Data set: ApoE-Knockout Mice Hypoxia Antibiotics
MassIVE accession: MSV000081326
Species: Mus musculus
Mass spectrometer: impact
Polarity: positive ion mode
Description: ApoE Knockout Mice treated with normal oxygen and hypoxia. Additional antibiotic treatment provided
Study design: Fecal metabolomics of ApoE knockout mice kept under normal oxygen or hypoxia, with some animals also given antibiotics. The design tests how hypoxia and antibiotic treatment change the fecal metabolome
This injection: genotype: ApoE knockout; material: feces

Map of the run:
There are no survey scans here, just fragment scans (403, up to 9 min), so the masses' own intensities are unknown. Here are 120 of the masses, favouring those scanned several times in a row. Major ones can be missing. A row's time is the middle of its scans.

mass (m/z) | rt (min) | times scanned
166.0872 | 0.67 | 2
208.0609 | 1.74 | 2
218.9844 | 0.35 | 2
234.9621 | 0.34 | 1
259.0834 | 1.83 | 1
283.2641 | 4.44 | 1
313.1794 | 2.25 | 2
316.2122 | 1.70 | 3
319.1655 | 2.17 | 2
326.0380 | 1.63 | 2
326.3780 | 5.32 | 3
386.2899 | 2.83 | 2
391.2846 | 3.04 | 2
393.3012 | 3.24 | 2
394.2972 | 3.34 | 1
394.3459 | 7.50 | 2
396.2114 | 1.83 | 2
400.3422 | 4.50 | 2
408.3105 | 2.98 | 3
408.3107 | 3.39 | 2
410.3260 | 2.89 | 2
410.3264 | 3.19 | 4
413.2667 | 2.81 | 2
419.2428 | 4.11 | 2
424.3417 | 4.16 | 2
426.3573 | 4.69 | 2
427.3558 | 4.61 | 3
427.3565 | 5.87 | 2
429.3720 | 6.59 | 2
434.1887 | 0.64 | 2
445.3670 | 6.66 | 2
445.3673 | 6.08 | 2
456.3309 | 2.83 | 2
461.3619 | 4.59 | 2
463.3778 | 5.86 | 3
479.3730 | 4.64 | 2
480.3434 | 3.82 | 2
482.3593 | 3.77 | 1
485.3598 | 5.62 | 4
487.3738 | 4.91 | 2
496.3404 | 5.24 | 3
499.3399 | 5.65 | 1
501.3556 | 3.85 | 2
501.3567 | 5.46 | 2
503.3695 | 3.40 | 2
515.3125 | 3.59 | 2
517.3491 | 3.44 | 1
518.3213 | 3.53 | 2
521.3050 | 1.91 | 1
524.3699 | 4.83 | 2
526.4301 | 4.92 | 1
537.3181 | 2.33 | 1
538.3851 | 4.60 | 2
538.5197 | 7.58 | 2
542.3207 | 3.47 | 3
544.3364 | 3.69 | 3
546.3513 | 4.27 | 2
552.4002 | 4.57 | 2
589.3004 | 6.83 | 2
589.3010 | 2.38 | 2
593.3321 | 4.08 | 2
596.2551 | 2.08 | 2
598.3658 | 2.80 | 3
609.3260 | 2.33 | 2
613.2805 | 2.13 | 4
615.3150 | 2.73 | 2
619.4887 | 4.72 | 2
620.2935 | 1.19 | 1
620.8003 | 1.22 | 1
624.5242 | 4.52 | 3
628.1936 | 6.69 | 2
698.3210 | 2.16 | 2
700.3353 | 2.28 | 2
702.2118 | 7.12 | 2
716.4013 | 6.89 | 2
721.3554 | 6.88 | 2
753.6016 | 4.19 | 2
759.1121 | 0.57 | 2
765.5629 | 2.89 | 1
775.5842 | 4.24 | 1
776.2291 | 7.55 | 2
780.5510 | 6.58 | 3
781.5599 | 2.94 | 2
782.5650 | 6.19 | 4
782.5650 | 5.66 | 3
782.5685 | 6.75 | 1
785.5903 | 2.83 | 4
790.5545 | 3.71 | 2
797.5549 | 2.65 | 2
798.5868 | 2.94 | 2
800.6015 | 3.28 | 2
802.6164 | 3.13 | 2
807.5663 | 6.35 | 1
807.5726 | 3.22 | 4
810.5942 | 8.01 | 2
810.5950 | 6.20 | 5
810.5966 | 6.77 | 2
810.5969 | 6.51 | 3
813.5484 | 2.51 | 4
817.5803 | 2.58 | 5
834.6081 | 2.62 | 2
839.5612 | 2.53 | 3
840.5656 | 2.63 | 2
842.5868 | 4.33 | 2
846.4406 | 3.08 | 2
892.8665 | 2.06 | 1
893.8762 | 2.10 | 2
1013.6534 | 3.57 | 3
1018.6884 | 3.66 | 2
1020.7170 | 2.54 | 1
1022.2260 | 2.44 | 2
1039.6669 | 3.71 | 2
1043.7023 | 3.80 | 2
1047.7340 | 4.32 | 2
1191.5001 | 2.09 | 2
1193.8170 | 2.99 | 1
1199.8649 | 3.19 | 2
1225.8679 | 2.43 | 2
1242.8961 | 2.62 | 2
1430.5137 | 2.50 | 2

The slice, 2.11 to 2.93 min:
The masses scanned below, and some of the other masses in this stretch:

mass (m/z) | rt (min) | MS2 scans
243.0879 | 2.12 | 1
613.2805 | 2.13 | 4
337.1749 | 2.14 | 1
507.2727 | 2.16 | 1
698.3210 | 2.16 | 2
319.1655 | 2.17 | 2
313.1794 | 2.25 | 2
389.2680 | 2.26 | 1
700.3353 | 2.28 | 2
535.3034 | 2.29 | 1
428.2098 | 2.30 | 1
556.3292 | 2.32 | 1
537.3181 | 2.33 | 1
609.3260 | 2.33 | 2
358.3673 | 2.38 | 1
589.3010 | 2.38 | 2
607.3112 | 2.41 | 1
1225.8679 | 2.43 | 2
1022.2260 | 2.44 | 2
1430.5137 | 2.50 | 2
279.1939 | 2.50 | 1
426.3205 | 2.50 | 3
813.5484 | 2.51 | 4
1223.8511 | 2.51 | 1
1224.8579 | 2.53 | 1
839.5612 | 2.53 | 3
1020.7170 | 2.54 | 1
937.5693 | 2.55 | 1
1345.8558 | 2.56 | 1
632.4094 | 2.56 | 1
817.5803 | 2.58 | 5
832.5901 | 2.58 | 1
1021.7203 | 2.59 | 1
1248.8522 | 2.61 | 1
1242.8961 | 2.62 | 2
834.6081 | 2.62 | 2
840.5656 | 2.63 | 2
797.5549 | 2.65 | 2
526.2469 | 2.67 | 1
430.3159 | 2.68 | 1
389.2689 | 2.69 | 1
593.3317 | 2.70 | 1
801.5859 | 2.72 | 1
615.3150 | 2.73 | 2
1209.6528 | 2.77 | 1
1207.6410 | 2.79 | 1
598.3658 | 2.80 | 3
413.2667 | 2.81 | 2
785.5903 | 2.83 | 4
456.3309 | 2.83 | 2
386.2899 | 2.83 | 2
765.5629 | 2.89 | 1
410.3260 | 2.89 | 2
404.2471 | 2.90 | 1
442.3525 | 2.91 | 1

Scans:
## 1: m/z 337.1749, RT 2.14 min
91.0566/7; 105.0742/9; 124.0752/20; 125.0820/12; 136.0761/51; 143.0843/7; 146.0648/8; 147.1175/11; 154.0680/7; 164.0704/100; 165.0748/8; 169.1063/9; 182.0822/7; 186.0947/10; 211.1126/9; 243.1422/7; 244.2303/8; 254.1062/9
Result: Tentative composition C17H25N2O5+. This scan alone may not settle the call. Estimated probability 0.70.
Peak assignments:
  m/z 211.1126 C15H15O+
  m/z 182.0822 C9H12NO3+
  m/z 164.0704 C9H10NO2+
  m/z 147.1175 C11H15+
  m/z 143.0843 C11H11+
  m/z 136.0761 C8H10NO+
  m/z 124.0752 C7H10NO+

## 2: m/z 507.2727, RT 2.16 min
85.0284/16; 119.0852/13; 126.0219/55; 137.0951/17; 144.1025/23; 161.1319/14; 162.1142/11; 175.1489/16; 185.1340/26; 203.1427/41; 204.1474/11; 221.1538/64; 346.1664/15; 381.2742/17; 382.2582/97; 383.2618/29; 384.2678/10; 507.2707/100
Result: Tentative composition C23H43N2O8S+. Estimated probability 0.51.
Peak assignments:
  m/z 507.2707 precursor
  m/z 382.2582 C21H36NO5+
  m/z 381.2742 C21H37N2O4+
  m/z 346.1664 C16H28NO5S+
  m/z 221.1538 C14H21O2+
  m/z 203.1427 C14H19O+
  m/z 185.1340 C14H17+
  m/z 175.1489 C13H19+
  m/z 162.1142 C7H16NO3+
  m/z 161.1319 C12H17+
  m/z 144.1025 C7H14NO2+
  m/z 137.0951 C9H13O+
  m/z 126.0219 C2H8NO3S+
  m/z 119.0852 C9H11+
  m/z 85.0284 C4H5O2+

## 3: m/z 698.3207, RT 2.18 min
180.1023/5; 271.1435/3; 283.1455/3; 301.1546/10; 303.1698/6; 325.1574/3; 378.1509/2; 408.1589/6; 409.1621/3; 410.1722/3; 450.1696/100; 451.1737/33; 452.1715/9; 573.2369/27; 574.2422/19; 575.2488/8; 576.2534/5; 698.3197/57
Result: C35H48N5O8S+; most likely C35H47N5O8S as [M+H]+. No structure assigned. Estimated probability 0.74.
Peak assignments:
  m/z 698.3197 precursor
  m/z 180.1023 C10H14NO2+
Chance of each structure for C35H47N5O8S [M+H]+:
  C=CC1=C(C)C(Cc2[nH]c(Cc3[nH]c(CC4NC(=O)C(CC)=C4C)c(C)c3CCC(=O)O)c(CCC(=O)NCCS(=O)(=O)O)c2C)NC1=O (in silico) (15%)
  not listed (85%)

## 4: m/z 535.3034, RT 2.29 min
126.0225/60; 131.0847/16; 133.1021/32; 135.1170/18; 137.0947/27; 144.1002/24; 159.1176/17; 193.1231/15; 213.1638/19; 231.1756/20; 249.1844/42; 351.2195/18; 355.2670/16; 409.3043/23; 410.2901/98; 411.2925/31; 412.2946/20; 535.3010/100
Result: C25H47N2O8S+; most likely C25H46N2O8S as [M+H]+. No structure assigned. This scan alone may not settle the call. Estimated probability 0.76.
Peak assignments:
  m/z 535.3010 precursor
  m/z 410.2901 C23H40NO5+
  m/z 249.1844 C16H25O2+
  m/z 231.1756 C16H23O+
  m/z 213.1638 C16H21+
  m/z 193.1231 C12H17O2+
  m/z 159.1176 C12H15+
  m/z 135.1170 C10H15+
  m/z 133.1021 C10H13+
  m/z 131.0847 C10H11+
  m/z 126.0225 C2H8NO3S+
Chance of each structure for C25H46N2O8S [M+H]+:
  C[N+](C)(C)CC(CC(=O)[O-])OC(=O)CCCCCCCC=CCCCCCC(=O)NCCS(=O)(=O)O (in silico) (16%)
  not listed (84%)

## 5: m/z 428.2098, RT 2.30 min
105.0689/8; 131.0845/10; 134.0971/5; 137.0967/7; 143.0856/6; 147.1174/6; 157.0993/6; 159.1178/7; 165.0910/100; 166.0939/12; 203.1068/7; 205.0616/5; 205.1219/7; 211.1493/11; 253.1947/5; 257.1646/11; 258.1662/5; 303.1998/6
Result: C21H34NO6S+; most likely C21H33NO6S as [M+H]+. No structure assigned. Estimated probability 0.78.
Peak assignments:
  m/z 303.1998 C16H31O3S+
  m/z 253.1947 C19H25+
  m/z 211.1493 C16H19+
  m/z 205.1219 C13H17O2+
  m/z 203.1068 C13H15O2+
  m/z 165.0910 C10H13O2+
  m/z 159.1178 C12H15+
  m/z 147.1174 C11H15+
  m/z 143.0856 C11H11+
  m/z 137.0967 C9H13O+
  m/z 134.0971 C9H12N+
  m/z 131.0845 C10H11+
  m/z 105.0689 C8H9+
Chance of each structure for C21H33NO6S [M+H]+:
  Cc1c(C)c2c(c(C)c1O)CCC(C)(CCCC(C)C(=O)NCCS(=O)(=O)O)O2 (in silico) (20%)
  not listed (80%)

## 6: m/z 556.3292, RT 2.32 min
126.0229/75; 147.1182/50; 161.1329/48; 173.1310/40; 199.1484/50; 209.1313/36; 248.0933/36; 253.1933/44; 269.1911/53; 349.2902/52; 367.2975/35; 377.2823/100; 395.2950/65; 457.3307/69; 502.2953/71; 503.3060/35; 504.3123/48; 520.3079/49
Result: C29H50NO7S+; most likely C29H49NO7S as [M+H]+. No structure assigned. Estimated probability 0.72. Class: Steroids and steroid derivatives.
Peak assignments:
  m/z 520.3079 C29H46NO5S+
  m/z 503.3060 C26H47O7S+
  m/z 457.3307 C29H45O4+
  m/z 377.2823 C27H37O+
  m/z 367.2975 C26H39O+
  m/z 269.1911 C19H25O+
  m/z 253.1933 C19H25+
  m/z 209.1313 C16H17+
  m/z 199.1484 C15H19+
  m/z 161.1329 C12H17+
  m/z 147.1182 C11H15+
  m/z 126.0229 C2H8NO3S+
Chance of each structure for C29H49NO7S [M+H]+:
  CC(=CCCC(C)C1CCC2C3C(O)C(O)C4CC(O)CCC4(C)C3CCC12C)C(=O)NCCS(=O)(=O)O (in silico) (7%)
  CC(CCCC(C)C1CCC2C3C(O)CC4CC(O)CCC4(C)C3CC(=O)C12C)C(=O)NCCS(=O)(=O)O (in silico) (3%)
  not listed (90%)

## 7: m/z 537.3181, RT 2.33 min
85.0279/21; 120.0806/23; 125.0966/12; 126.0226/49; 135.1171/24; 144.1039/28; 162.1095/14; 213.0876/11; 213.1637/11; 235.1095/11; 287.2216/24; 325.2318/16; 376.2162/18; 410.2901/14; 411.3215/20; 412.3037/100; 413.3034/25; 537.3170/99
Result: C25H49N2O8S+; most likely C25H48N2O8S as [M+H]+. No structure assigned. Estimated probability 0.88. Class: Fatty Acyls.
Peak assignments:
  m/z 537.3170 precursor
  m/z 413.3034 C22H41N2O5+
  m/z 412.3037 C23H42NO5+
  m/z 411.3215 C23H43N2O4+
  m/z 410.2901 C23H40NO5+
  m/z 376.2162 C18H34NO5S+
  m/z 287.2216 C16H31O4+
  m/z 213.1637 C16H21+
  m/z 213.0876 C9H13N2O4+
  m/z 135.1171 C10H15+
  m/z 126.0226 C2H8NO3S+
  m/z 125.0966 C8H13O+
  m/z 120.0806 C8H10N+
  m/z 85.0279 C4H5O2+
Chance of each structure for C25H48N2O8S [M+H]+:
  C[N+](C)(C)CC(CC(=O)[O-])OC(=O)CCCCCCCCCCCCCCC(=O)NCCS(=O)(=O)O (in silico) (22%)
  not listed (78%)

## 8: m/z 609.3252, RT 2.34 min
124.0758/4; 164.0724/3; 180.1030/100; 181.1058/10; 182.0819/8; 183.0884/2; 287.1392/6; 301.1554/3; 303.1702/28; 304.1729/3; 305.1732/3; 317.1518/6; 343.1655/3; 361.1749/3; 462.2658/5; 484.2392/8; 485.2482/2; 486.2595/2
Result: C33H45N4O7+; most likely C33H44N4O7 as [M+H]+. No structure assigned. Estimated probability 0.84. Class: Tetrapyrroles and derivatives.
Peak assignments:
  m/z 462.2658 C29H36NO4+
  m/z 303.1702 C17H23N2O3+
  m/z 287.1392 C16H19N2O3+
  m/z 182.0819 C9H12NO3+
  m/z 180.1030 C10H14NO2+
  m/z 124.0758 C7H10NO+

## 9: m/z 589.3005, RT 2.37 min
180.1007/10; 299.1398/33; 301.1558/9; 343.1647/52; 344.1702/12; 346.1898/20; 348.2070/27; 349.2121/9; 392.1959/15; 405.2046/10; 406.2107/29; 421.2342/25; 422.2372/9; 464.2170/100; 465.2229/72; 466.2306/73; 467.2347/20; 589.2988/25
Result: C33H41N4O6+; most likely C33H40N4O6 as [M+H]+. No structure assigned. Estimated probability 0.85.
Peak assignments:
  m/z 589.2988 precursor
  m/z 466.2306 C26H32N3O5+
  m/z 464.2170 C26H30N3O5+
  m/z 421.2342 C22H33N2O6+
  m/z 392.1959 C23H26N3O3+
  m/z 348.2070 C22H26N3O+
  m/z 301.1558 C17H21N2O3+
  m/z 299.1398 C17H19N2O3+
Chance of each structure for C33H40N4O6 [M+H]+:
  CC=C1C(=CC2=NC(=Cc3[nH]c(CC4NC(=O)C(CC)=C4C)c(C)c3CCC(=O)O)C(CCC(=O)O)=C2C)NC(=O)C1C (in silico) (13%)
  not listed (87%)

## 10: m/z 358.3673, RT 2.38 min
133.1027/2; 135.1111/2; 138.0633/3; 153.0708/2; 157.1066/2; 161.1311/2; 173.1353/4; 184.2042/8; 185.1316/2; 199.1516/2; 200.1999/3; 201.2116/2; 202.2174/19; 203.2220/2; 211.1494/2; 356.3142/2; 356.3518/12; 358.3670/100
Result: Tentative composition C22H48NO2+.

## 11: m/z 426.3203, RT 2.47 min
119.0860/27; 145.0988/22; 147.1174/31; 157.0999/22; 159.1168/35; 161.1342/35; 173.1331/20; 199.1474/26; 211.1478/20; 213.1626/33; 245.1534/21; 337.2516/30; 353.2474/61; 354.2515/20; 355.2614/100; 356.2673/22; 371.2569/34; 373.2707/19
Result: Tentatively Muricholic acid, CC(CCC(=O)O)C1CCC2C3C(O)C(O)C4CC(O)CCC4(C)C3CCC12C (C24H40O5, [M+NH4]+). Estimated probability 0.58. Class: Steroids and steroid derivatives.
Peak assignments:
  m/z 355.2614 C24H35O2+
  m/z 337.2516 C24H33O+
  m/z 213.1626 C16H21+
  m/z 211.1478 C16H19+
  m/z 199.1474 C15H19+
  m/z 173.1331 C13H17+
  m/z 161.1342 C12H17+
  m/z 159.1168 C12H15+
  m/z 147.1174 C11H15+
  m/z 119.0860 C9H11+
Chance of each structure for C24H40O5 [M+NH4]+:
  Muricholic acid, CC(CCC(=O)O)C1CCC2C3C(O)C(O)C4CC(O)CCC4(C)C3CCC12C (58%)
  1beta,3alpha,7alpha-Trihydroxy-5beta-cholan-24-oic Acid, CC(CCC(=O)O)C1CCC2C3C(O)CC4CC(O)CC(O)C4(C)C3CCC12C (5%)
  avicholic acid, CC(CCC(=O)O)C1C(O)CC2C3C(O)CC4CC(O)CCC4(C)C3CCC21C (5%)
  not listed (32%)

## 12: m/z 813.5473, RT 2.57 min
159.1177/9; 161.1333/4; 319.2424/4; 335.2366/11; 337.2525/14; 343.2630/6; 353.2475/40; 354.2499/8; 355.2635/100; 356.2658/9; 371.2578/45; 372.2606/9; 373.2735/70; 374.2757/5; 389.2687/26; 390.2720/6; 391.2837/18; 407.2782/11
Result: Tentative composition C48H77O10+. This scan alone may not settle the call. Estimated probability 0.87.
Peak assignments:
  m/z 407.2782 C24H39O5+
  m/z 391.2837 C24H39O4+
  m/z 389.2687 C24H37O4+
  m/z 373.2735 C24H37O3+
  m/z 371.2578 C24H35O3+
  m/z 355.2635 C24H35O2+
  m/z 353.2475 C24H33O2+
  m/z 343.2630 C23H35O2+
  m/z 337.2525 C24H33O+
  m/z 335.2366 C24H31O+
  m/z 319.2424 C24H31+
  m/z 161.1333 C12H17+
  m/z 159.1177 C12H15+
Chance of each structure for C24H38O5 [2M+H]+:
  CC(CCC(=O)O)C1CCC2C3C(O)C(=O)C4CC(O)CCC4(C)C3CCC12C (11%)
  not listed (89%)

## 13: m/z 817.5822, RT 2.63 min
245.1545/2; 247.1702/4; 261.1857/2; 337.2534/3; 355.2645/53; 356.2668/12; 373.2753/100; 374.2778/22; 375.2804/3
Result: Elutes with scan 11, and the two masses fit one molecule, C24H40O5, as [M+NH4]+ there and [2M+H]+ here. That would make the ion C48H81O10+.
Peak assignments:
  m/z 373.2753 C24H37O3+
  m/z 355.2645 C24H35O2+

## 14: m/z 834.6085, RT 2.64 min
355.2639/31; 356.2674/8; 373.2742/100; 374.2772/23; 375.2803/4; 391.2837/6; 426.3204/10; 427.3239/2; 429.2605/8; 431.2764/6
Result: Ion formula C48H84NO10+; adduct and structure open. Estimated probability 0.97. Class: Steroids and steroid derivatives.
Peak assignments:
  m/z 391.2837 C24H39O4+
  m/z 373.2742 C24H37O3+
  m/z 355.2639 C24H35O2+

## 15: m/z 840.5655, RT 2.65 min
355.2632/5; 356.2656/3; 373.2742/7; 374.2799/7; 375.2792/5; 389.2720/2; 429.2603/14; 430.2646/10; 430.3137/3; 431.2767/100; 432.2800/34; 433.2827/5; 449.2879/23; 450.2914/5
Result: Tentative composition C48H80NaO10+. The selected precursor is its M+1 isotope peak. Estimated probability 0.89.

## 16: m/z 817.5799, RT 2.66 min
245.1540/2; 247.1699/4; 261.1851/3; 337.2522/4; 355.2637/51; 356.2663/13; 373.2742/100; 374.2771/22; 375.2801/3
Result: Elutes with scan 11, and together they fit one molecule, C24H40O5, as [M+NH4]+ there and [2M+H]+ here. That would make the ion C48H81O10+.
Peak assignments:
  m/z 373.2742 C24H37O3+
  m/z 355.2637 C24H35O2+
  m/z 247.1699 C16H23O2+

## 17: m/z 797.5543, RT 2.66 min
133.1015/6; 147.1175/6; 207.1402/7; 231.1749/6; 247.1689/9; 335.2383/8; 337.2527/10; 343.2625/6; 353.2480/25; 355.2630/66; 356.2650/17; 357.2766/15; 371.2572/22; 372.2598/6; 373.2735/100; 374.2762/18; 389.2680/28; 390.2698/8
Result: Small ions: 147.1175 C11H15+, 133.1015 C10H13+. Formula: undetermined. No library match.

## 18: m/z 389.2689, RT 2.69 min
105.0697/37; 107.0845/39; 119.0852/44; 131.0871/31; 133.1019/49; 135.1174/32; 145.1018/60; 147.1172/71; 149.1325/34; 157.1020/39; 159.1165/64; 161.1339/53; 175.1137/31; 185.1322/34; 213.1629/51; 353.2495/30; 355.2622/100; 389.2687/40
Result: Ion formula C24H37O4+; adduct and structure open. Estimated probability 1.00. Class: Steroids and steroid derivatives.
Peak assignments:
  m/z 389.2687 precursor
  m/z 353.2495 C24H33O2+
  m/z 213.1629 C16H21+
  m/z 185.1322 C14H17+
  m/z 175.1137 C12H15O+
  m/z 161.1339 C12H17+
  m/z 159.1165 C12H15+
  m/z 157.1020 C12H13+
  m/z 149.1325 C11H17+
  m/z 147.1172 C11H15+
  m/z 145.1018 C11H13+
  m/z 135.1174 C10H15+
  m/z 133.1019 C10H13+
  m/z 131.0871 C10H11+
  m/z 119.0852 C9H11+
  m/z 107.0845 C8H11+
  m/z 105.0697 C8H9+

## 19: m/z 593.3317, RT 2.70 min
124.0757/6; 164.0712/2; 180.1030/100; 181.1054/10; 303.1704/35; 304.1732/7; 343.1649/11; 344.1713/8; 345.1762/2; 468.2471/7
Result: Tentatively Urobilinogen, CCC1=C(C)C(Cc2[nH]c(Cc3[nH]c(CC4NC(=O)C(C)=C4CC)c(C)c3CCC(=O)O)c(CCC(=O)O)c2C)NC1=O (C33H44N4O6, [M+H]+). Estimated probability 0.69. Class: Tetrapyrroles and derivatives.
Peak assignments:
  m/z 468.2471 C26H34N3O5+
  m/z 303.1704 C17H23N2O3+
  m/z 180.1030 C10H14NO2+
  m/z 124.0757 C7H10NO+
Chance of each structure for C33H44N4O6 [M+H]+:
  Urobilinogen, CCC1=C(C)C(Cc2[nH]c(Cc3[nH]c(CC4NC(=O)C(C)=C4CC)c(C)c3CCC(=O)O)c(CCC(=O)O)c2C)NC1=O (69%)
  CCC1=C(C)C(Cc2[nH]c(Cc3[nH]c(CC4NC(=O)C(CC)=C4C)c(C)c3CCC(=O)O)c(CCC(=O)O)c2C)NC1=O (6%)
  not listed (25%)

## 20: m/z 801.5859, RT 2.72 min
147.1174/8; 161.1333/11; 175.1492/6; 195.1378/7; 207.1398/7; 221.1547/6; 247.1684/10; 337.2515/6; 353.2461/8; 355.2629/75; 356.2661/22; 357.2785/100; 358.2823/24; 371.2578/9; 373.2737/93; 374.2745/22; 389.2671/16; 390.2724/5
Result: Tentative composition C48H81O9+. This scan alone may not settle the call. Estimated probability 0.73.
Peak assignments:
  m/z 389.2671 C24H37O4+
  m/z 373.2737 C24H37O3+
  m/z 371.2578 C24H35O3+
  m/z 357.2785 C24H37O2+
  m/z 355.2629 C24H35O2+
  m/z 353.2461 C24H33O2+
  m/z 337.2515 C24H33O+
  m/z 247.1684 C16H23O2+
  m/z 221.1547 C14H21O2+
  m/z 207.1398 C13H19O2+
  m/z 195.1378 C12H19O2+
  m/z 175.1492 C13H19+
  m/z 161.1333 C12H17+
  m/z 147.1174 C11H15+
Chance of each structure for C48H80O9 [M+H]+:
  CC(CCC(=O)O)C1CCC(C)C2C(O)CC3CC(OC(=O)CCC(C)C4CCC5C6C(O)CC7CC(O)CCC7(C)C6CC(O)C45C)CCC3(C)C2CC(O)C1 (25%)
  not listed (75%)

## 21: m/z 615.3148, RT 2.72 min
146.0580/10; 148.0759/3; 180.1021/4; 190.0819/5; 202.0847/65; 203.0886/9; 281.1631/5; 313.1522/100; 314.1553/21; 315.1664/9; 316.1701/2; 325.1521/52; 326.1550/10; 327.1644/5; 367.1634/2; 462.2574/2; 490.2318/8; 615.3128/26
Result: Appears at about the same time as scan 19, and together they fit one molecule, C33H44N4O6, as [M+H]+ there and [M+Na]+ here. Likely Urobilinogen, CCC1=C(C)C(Cc2[nH]c(Cc3[nH]c(CC4NC(=O)C(C)=C4CC)c(C)c3CCC(=O)O)c(CCC(=O)O)c2C)NC1=O (C33H44N4O6, [M+Na]+). Estimated probability 0.71. Class: Tetrapyrroles and derivatives.
Peak assignments:
  m/z 615.3128 precursor
  m/z 202.0847 C10H13NNaO2+
  m/z 146.0580 C7H9NNaO+
Chance of each structure for C33H44N4O6 [M+Na]+:
  Urobilinogen, CCC1=C(C)C(Cc2[nH]c(Cc3[nH]c(CC4NC(=O)C(C)=C4CC)c(C)c3CCC(=O)O)c(CCC(=O)O)c2C)NC1=O (71%)
  CCC1=C(C)C(Cc2[nH]c(Cc3[nH]c(CC4NC(=O)C(CC)=C4C)c(C)c3CCC(=O)O)c(CCC(=O)O)c2C)NC1=O (8%)
  not listed (21%)

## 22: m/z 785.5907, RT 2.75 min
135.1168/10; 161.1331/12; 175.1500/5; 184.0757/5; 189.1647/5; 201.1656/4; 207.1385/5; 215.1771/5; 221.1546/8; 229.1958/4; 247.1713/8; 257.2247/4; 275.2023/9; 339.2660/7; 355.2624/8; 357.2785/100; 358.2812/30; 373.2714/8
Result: Ion formula C48H81O8+; adduct and structure open. Estimated probability 1.00. Class: Steroids and steroid derivatives.
Peak assignments:
  m/z 373.2714 C24H37O3+
  m/z 357.2785 C24H37O2+
  m/z 355.2624 C24H35O2+
  m/z 339.2660 C24H35O+
  m/z 275.2023 C18H27O2+
  m/z 257.2247 C19H29+
  m/z 247.1713 C16H23O2+
  m/z 229.1958 C17H25+
  m/z 221.1546 C14H21O2+
  m/z 207.1385 C13H19O2+
  m/z 201.1656 C15H21+
  m/z 189.1647 C14H21+
  m/z 175.1500 C13H19+
  m/z 161.1331 C12H17+
  m/z 135.1168 C10H15+

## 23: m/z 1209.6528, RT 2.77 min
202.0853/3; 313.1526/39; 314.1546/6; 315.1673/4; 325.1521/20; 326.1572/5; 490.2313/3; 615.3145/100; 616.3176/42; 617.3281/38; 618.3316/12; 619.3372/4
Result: Tentative composition C66H88N8NaO12+. The selected precursor is its M+2 isotope peak.

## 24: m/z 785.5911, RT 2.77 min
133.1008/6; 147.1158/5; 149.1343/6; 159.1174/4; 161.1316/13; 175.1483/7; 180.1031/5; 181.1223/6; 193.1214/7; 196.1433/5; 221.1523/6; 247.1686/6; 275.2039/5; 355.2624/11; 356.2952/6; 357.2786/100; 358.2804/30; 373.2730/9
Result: Ion formula C48H81O8+; adduct and structure open. Estimated probability 1.00. Class: Steroids and steroid derivatives.
Peak assignments:
  m/z 373.2730 C24H37O3+
  m/z 357.2786 C24H37O2+
  m/z 355.2624 C24H35O2+
  m/z 247.1686 C16H23O2+
  m/z 221.1523 C14H21O2+
  m/z 193.1214 C12H17O2+
  m/z 181.1223 C11H17O2+
  m/z 175.1483 C13H19+
  m/z 161.1316 C12H17+
  m/z 159.1174 C12H15+
  m/z 149.1343 C11H17+
  m/z 147.1158 C11H15+
  m/z 133.1008 C10H13+

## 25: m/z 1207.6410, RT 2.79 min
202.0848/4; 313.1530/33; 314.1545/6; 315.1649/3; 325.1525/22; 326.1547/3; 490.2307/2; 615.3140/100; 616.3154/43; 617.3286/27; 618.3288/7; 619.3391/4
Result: Comes out with scan 21, and the two masses fit one molecule, C33H44N4O6, as [M+Na]+ there and [2M+Na]+ here. So this ion is probably C66H88N8NaO12+.

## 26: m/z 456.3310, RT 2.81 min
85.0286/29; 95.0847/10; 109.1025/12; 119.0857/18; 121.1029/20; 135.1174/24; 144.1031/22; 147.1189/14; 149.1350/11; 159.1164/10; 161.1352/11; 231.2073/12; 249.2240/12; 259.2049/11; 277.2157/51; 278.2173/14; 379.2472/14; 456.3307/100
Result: Fragments are those of a acylcarnitine. Mass fits CAR 18:2;O2, C25H45NO6, as [M+H]+.
Peak assignments:
  m/z 456.3307 precursor
  m/z 379.2472 C22H35O5+
  m/z 277.2157 C18H29O2+
  m/z 249.2240 C17H29O+
  m/z 159.1164 C12H15+
  m/z 144.1031 C7H14NO2+
  m/z 135.1174 C10H15+
  m/z 121.1029 C9H13+
  m/z 119.0857 C9H11+
  m/z 109.1025 C8H13+
  m/z 95.0847 C7H11+
  m/z 85.0286 C4H5O2+

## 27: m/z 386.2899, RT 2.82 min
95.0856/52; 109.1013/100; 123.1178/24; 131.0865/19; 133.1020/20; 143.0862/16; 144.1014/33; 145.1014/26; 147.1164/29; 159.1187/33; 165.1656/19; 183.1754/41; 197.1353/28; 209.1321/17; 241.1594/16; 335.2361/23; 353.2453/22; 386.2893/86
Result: Tentative composition C21H40NO5+. Estimated probability 0.66.
Peak assignments:
  m/z 386.2893 precursor
  m/z 209.1321 C16H17+
  m/z 183.1754 C12H23O+
  m/z 165.1656 C12H21+
  m/z 159.1187 C12H15+
  m/z 147.1164 C11H15+
  m/z 145.1014 C11H13+
  m/z 144.1014 C7H14NO2+
  m/z 143.0862 C11H11+
  m/z 133.1020 C10H13+
  m/z 131.0865 C10H11+
  m/z 123.1178 C9H15+
  m/z 109.1013 C8H13+
  m/z 95.0856 C7H11+

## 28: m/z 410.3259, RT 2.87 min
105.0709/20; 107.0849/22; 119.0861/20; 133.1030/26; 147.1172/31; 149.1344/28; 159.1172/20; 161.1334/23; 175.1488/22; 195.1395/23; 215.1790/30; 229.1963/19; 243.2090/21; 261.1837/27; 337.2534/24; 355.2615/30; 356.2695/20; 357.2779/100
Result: Likely Deoxycholic acid, CC(CCC(=O)O)C1CCC2C3CCC4CC(O)CCC4(C)C3CC(O)C12C or a close isomer (C24H40O4, [M+NH4]+). Estimated probability 0.84. Class: Steroids and steroid derivatives.
Peak assignments:
  m/z 357.2779 C24H37O2+
  m/z 215.1790 C16H23+
  m/z 195.1395 C12H19O2+
  m/z 175.1488 C13H19+
  m/z 161.1334 C12H17+
  m/z 159.1172 C12H15+
  m/z 147.1172 C11H15+
  m/z 133.1030 C10H13+
  m/z 119.0861 C9H11+
  m/z 107.0849 C8H11+
  m/z 105.0709 C8H9+
Chance of each structure for C24H40O4 [M+NH4]+:
  Deoxycholic acid, CC(CCC(=O)O)C1CCC2C3CCC4CC(O)CCC4(C)C3CC(O)C12C (28%)
  Hyodeoxycholic acid, CC(CCC(=O)O)C1CCC2C3CC(O)C4CC(O)CCC4(C)C3CCC12C (12%)
  ChenoDeoxyCholic acid, CC(CCC(=O)O)C1CCC2C3C(O)CC4CC(O)CCC4(C)C3CCC12C (8%)
  3beta,4beta-Dihydroxy-5beta-cholan-24-oic acid, CC(CCC(=O)O)C1CCC2C3CCC4C(O)C(O)CCC4(C)C3CCC12C (7%)
  CC(CCC(=O)O)C1CCC2C3CCC4CCC(O)C(O)C4(C)C3CCC12C (5%)
  not listed (40%)

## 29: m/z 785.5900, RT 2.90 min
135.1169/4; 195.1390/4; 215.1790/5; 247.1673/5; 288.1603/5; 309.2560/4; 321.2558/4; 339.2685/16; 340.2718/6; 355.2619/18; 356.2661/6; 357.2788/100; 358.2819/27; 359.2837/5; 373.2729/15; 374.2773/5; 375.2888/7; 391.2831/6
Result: Elutes with scan 28, and together they fit one molecule, C24H40O4, as [M+NH4]+ there and [2M+H]+ here. That would make the ion C48H81O8+.
Peak assignments:
  m/z 391.2831 C24H39O4+
  m/z 375.2888 C24H39O3+
  m/z 373.2729 C24H37O3+
  m/z 357.2788 C24H37O2+
  m/z 355.2619 C24H35O2+
  m/z 339.2685 C24H35O+
  m/z 321.2558 C24H33+
  m/z 309.2560 C23H33+
  m/z 215.1790 C16H23+
  m/z 195.1390 C12H19O2+
  m/z 135.1169 C10H15+

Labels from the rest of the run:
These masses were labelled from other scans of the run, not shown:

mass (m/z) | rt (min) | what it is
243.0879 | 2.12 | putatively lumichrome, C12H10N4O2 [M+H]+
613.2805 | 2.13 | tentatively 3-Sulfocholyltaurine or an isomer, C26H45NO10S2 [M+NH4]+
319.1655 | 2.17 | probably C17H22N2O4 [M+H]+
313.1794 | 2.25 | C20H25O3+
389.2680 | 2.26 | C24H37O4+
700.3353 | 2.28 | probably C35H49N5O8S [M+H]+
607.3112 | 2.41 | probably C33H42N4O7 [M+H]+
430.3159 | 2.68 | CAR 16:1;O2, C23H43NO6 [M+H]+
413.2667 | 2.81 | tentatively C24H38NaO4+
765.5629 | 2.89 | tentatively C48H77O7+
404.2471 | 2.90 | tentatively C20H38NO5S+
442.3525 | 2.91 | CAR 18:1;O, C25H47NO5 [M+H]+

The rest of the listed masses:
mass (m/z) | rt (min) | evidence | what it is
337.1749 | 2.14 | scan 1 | tentatively C17H25N2O5+
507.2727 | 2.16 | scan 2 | tentatively C23H43N2O8S+
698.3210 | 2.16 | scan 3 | probably C35H47N5O8S [M+H]+
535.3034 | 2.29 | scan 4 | probably C25H46N2O8S [M+H]+
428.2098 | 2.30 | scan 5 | probably C21H33NO6S [M+H]+
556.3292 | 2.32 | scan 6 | probably C29H49NO7S [M+H]+
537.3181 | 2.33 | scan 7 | probably C25H48N2O8S [M+H]+
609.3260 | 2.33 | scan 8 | probably C33H44N4O7 [M+H]+
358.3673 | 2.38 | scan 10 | tentatively C22H48NO2+
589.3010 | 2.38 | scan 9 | probably C33H40N4O6 [M+H]+
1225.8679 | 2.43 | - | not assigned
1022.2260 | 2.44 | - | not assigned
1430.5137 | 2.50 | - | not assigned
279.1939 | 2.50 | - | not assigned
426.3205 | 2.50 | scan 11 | tentatively Muricholic acid, C24H40O5 [M+NH4]+
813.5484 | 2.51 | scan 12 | tentatively C48H77O10+
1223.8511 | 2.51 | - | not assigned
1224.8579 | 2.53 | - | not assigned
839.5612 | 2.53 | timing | probably [2M+Na]+ of the molecule that gives 426.3205 (tentatively Muricholic acid)
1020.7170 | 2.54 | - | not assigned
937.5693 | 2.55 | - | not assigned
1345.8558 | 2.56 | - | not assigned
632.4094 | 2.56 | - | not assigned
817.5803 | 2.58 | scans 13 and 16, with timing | probably [2M+H]+ of the molecule that gives 426.3205 (tentatively Muricholic acid)
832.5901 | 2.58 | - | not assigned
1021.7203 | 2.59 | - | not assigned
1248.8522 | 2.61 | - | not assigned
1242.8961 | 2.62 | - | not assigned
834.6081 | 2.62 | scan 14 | C48H84NO10+
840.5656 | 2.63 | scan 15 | perhaps an isotope peak of C48H80NaO10+
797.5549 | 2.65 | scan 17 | not assigned
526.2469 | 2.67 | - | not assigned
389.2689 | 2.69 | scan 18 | C24H37O4+
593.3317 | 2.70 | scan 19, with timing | probably [M+H]+ of the molecule that gives 615.3150 (likely Urobilinogen)
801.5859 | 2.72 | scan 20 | tentatively C48H81O9+
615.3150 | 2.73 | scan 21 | likely Urobilinogen, C33H44N4O6 [M+Na]+
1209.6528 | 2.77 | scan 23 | perhaps an isotope peak of C66H88N8NaO12+
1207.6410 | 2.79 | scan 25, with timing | probably [2M+Na]+ of the molecule that gives 615.3150 (likely Urobilinogen)
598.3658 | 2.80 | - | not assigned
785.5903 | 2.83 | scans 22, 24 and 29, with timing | probably [2M+H]+ of the molecule that gives 410.3260 (likely Deoxycholic acid or an isomer)
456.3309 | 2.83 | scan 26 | CAR 18:2;O2, C25H45NO6 [M+H]+
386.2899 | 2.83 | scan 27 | tentatively C21H40NO5+
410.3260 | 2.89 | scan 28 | likely Deoxycholic acid or an isomer, C24H40O4 [M+NH4]+

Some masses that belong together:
- At 2.50 min, 3 masses probably come from one molecule, tentatively Muricholic acid (C24H40O5): 426.3205 [M+NH4]+, 817.5803 [2M+H]+ and 839.5612 [2M+Na]+.
- At 2.73 min, 3 masses probably come from one molecule, likely Urobilinogen (C33H44N4O6): 615.3150 [M+Na]+, 593.3317 [M+H]+ and 1207.6410 [2M+Na]+.
- At 2.89 min, 2 masses probably come from one molecule, likely Deoxycholic acid or an isomer (C24H40O4): 410.3260 [M+NH4]+ and 785.5903 [2M+H]+.